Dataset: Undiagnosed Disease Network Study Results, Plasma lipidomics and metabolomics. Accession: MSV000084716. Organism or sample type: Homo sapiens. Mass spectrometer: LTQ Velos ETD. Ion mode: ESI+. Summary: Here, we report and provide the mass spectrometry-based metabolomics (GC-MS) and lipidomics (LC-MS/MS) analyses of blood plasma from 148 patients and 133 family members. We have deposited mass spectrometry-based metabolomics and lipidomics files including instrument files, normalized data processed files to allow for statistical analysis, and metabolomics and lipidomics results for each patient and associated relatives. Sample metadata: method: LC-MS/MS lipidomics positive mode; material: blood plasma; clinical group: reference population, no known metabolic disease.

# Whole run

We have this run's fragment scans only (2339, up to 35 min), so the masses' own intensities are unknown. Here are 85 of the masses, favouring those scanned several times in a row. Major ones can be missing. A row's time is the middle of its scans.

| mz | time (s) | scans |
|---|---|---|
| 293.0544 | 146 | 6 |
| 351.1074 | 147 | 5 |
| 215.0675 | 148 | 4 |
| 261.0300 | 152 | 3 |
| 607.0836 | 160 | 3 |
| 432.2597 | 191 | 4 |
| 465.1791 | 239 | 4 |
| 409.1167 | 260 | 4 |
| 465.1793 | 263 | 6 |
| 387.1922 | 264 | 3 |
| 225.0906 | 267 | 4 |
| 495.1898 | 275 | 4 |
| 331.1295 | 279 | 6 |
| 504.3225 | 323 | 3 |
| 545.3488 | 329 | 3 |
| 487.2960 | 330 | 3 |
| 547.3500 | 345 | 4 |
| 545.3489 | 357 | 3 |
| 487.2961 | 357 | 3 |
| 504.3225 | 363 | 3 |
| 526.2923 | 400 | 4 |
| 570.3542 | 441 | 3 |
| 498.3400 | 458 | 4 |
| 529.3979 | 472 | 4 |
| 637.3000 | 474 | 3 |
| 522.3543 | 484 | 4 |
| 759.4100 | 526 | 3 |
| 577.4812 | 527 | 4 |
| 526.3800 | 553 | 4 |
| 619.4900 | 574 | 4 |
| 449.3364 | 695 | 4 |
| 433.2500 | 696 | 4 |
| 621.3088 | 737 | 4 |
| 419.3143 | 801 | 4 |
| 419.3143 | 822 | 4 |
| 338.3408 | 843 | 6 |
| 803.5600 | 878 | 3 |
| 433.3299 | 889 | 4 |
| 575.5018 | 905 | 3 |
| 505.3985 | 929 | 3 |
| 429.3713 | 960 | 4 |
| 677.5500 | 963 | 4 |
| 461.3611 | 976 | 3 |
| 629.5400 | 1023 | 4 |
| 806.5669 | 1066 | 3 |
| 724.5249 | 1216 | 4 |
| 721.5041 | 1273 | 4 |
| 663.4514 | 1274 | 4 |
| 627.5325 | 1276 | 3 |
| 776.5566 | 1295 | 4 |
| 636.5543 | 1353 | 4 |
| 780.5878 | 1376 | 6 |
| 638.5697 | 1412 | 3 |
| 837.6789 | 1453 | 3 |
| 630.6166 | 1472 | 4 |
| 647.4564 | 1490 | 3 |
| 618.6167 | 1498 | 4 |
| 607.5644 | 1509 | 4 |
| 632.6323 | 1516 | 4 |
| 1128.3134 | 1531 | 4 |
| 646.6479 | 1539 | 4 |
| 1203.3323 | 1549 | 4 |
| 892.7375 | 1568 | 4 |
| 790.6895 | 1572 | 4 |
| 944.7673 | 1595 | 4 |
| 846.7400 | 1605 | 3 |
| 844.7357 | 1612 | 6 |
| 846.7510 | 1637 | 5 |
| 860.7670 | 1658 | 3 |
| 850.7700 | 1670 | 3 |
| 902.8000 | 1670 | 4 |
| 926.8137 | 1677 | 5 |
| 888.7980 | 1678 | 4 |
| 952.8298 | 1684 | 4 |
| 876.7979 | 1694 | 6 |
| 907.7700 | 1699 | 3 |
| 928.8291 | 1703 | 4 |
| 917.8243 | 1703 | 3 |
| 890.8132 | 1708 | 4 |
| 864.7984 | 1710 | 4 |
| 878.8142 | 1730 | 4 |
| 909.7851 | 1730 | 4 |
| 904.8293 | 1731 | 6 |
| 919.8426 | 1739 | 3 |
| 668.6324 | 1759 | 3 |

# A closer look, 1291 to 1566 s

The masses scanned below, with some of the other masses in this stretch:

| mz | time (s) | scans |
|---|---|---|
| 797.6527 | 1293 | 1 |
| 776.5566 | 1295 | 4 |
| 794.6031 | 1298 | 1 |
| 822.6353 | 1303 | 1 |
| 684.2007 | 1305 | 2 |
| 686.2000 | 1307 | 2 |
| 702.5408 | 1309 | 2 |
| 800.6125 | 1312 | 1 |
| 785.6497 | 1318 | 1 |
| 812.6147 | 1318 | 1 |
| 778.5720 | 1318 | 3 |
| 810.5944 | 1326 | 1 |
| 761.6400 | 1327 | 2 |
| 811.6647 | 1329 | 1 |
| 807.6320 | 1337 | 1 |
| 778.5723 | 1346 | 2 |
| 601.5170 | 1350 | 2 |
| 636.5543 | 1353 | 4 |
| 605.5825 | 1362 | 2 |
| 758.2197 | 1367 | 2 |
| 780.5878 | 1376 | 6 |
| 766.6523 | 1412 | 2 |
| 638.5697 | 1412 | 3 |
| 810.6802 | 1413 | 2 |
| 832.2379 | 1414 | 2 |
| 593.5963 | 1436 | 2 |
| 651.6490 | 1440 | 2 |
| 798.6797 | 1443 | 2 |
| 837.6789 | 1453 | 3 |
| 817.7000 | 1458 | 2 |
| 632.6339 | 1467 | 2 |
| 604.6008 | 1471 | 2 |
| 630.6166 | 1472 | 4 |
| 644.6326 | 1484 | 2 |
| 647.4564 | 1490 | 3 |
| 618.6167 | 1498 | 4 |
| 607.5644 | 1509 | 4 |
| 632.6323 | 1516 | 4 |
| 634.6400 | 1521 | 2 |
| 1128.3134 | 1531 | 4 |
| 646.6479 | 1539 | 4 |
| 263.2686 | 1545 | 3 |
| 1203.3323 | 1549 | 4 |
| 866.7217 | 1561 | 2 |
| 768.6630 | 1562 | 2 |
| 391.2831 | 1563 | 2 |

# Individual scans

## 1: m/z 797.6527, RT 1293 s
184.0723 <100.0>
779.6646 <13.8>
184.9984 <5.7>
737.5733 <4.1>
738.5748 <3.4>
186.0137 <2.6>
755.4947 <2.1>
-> Likely the lipid SM 41:3;O2 (C46H89N2O6P, [M+H]+). A better scan would help confirm this. Estimated probability 0.72.

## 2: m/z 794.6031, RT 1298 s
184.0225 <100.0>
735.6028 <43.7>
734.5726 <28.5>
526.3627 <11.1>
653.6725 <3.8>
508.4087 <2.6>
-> Ion formula probably C46H85NO7P+.

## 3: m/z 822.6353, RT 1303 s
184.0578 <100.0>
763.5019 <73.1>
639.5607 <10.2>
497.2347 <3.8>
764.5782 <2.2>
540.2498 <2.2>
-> Ion formula probably C48H89NO7P+. A better scan would help confirm this.

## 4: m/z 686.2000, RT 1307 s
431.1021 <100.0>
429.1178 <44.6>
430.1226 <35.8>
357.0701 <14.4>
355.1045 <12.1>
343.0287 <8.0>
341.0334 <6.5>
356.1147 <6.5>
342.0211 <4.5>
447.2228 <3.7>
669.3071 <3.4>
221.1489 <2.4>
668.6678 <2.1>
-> Likely siloxane background ion. A better scan would help confirm this. Estimated probability 0.93.

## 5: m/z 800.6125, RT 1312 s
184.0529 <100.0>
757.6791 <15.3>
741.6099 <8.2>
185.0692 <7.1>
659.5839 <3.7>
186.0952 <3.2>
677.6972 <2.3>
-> Ion formula probably C45H87NO8P+.

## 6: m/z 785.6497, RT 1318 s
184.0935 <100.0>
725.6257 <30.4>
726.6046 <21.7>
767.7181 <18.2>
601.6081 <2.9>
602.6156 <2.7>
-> Ion formula probably C45H90N2O6P+. A better scan would help confirm this.

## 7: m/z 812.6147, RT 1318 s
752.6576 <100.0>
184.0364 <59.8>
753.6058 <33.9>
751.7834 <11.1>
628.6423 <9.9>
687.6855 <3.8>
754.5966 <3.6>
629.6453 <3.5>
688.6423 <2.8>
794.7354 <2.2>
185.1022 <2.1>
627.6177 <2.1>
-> The ion is C46H87NO8P+. A better scan would help confirm this.

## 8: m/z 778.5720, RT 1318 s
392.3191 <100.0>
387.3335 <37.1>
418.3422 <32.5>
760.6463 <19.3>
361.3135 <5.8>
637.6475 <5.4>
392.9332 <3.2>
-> Ion formula probably C45H81NO7P+. A better scan would help confirm this. Estimated probability 0.79.

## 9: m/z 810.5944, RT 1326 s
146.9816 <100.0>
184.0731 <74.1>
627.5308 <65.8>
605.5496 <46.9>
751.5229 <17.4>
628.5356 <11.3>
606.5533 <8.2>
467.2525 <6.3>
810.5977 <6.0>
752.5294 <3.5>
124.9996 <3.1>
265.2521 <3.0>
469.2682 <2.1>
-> Mass differences fit C3H9N to 751.5229. Ion formula probably C44H86NNaO8P+. A better scan would help confirm this. Estimated probability 0.88.

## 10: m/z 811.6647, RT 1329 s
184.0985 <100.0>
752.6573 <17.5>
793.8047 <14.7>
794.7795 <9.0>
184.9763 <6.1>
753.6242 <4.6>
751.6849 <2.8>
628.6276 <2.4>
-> Likely formula C47H91N2O6P ([M+H]+, ion C47H92N2O6P+). A better scan would help confirm this. Estimated probability 0.71.

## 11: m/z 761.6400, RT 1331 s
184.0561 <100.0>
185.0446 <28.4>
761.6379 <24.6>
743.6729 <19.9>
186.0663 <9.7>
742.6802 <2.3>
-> Ion formula probably C43H88N2O6P+. What was isolated is the M+2 isotope of that ion.

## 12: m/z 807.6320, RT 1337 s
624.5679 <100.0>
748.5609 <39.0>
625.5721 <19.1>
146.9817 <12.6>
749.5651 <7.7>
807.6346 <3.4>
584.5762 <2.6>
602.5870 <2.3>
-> Mass differences fit C3H9N to 748.5609. Tentatively the lipid SM 40:2;O2 (C45H89N2O6P, [M+Na]+). Estimated probability 0.50.

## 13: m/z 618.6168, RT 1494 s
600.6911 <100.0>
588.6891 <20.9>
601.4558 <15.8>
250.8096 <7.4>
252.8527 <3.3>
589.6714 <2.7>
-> Likely inorganic or metal-containing ion. Estimated probability 0.80.

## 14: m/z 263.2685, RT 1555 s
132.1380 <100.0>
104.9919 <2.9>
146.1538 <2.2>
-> Ion formula probably C14H35N2O2+. Estimated probability 0.74.

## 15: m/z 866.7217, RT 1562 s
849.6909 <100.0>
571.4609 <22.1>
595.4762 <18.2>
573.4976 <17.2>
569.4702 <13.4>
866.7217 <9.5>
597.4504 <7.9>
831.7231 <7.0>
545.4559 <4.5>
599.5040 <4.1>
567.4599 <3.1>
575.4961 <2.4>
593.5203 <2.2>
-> Ion formula probably C55H96NO6+. A better scan would help confirm this.

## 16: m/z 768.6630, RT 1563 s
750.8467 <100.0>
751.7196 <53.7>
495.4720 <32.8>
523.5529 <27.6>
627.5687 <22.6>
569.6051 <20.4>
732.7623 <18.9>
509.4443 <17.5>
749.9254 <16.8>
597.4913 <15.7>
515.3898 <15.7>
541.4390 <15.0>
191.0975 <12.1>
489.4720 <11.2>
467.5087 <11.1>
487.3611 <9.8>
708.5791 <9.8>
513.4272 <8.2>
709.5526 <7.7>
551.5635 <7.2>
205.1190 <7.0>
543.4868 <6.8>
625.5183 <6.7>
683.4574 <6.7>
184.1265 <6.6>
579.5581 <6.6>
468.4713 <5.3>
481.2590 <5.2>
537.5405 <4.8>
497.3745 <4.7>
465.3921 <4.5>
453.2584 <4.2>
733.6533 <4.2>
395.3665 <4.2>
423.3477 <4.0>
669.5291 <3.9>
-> Ion formula probably C53H86NO2+. A better scan would help confirm this.

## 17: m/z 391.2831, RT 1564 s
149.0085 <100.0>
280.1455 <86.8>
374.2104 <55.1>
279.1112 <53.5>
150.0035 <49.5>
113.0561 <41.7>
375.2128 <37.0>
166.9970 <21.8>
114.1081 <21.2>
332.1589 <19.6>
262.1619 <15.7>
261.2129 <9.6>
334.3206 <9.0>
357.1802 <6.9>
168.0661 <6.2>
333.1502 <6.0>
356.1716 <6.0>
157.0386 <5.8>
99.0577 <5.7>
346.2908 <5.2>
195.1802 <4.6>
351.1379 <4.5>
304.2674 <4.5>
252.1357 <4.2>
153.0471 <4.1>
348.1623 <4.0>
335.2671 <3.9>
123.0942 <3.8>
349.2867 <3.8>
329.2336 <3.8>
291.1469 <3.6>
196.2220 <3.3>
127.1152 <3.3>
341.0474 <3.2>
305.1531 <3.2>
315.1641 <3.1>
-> The ion is C24H39O4+. A better scan would help confirm this. Some main peaks are unassigned, so the spectrum may be mixed.

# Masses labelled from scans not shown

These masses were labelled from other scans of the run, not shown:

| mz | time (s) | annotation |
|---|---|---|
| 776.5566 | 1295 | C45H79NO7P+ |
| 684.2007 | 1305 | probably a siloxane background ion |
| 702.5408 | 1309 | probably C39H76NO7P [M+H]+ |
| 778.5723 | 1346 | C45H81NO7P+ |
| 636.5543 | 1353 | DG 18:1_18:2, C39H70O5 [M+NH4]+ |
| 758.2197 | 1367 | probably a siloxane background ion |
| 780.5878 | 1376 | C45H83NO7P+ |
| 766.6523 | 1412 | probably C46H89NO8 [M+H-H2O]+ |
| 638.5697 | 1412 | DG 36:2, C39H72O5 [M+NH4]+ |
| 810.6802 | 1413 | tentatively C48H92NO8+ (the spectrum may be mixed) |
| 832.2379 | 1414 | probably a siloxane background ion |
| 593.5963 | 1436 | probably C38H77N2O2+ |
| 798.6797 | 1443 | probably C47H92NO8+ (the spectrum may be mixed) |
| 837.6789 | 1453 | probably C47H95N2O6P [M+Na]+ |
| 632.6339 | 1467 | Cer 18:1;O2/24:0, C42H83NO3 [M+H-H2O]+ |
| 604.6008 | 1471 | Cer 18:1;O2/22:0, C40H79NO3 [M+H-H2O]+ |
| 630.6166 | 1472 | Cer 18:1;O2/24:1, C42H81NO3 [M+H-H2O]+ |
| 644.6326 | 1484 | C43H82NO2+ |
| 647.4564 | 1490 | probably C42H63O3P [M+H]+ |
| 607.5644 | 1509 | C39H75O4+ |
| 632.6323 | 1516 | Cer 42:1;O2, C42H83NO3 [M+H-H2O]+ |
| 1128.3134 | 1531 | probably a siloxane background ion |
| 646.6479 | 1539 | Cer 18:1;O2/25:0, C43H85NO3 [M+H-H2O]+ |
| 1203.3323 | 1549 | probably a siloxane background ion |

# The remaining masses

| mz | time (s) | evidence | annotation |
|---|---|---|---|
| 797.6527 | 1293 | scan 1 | likely SM 41:3;O2, C46H89N2O6P [M+H]+ |
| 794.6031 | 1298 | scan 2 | tentatively C46H85NO7P+ |
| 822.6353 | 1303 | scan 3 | tentatively C48H89NO7P+ |
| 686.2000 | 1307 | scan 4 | probably a siloxane background ion |
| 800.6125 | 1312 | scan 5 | tentatively C45H87NO8P+ |
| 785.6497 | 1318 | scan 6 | tentatively C45H90N2O6P+ |
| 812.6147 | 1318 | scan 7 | probably C46H87NO8P+ |
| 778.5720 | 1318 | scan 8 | tentatively C45H81NO7P+ |
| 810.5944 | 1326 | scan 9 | tentatively C44H86NNaO8P+ |
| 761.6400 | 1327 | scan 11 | perhaps an isotope peak of C43H88N2O6P+ |
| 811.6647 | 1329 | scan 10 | probably C47H91N2O6P [M+H]+ |
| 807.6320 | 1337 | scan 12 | tentatively SM 40:2;O2, C45H89N2O6P [M+Na]+ |
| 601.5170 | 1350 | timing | probably [M+H-H2O]+ of the molecule that gives 636.5543 (DG 18:1_18:2) |
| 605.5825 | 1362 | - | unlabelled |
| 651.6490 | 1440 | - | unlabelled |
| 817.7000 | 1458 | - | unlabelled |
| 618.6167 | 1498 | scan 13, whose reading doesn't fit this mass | unlabelled |
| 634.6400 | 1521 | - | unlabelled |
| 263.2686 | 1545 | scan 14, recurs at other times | tentatively C14H35N2O2+ (perhaps background, or a peak's tail) |
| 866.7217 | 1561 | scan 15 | tentatively C55H96NO6+ |
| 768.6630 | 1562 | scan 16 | tentatively C53H86NO2+ |
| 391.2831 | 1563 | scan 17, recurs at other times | probably C24H39O4+ (the spectrum may be mixed) (perhaps background, or a peak's tail) |

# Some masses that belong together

- At 1353 s, 2 masses probably come from one molecule, DG 18:1_18:2 (C39H70O5): 636.5543 [M+NH4]+ and 601.5170 [M+H-H2O]+.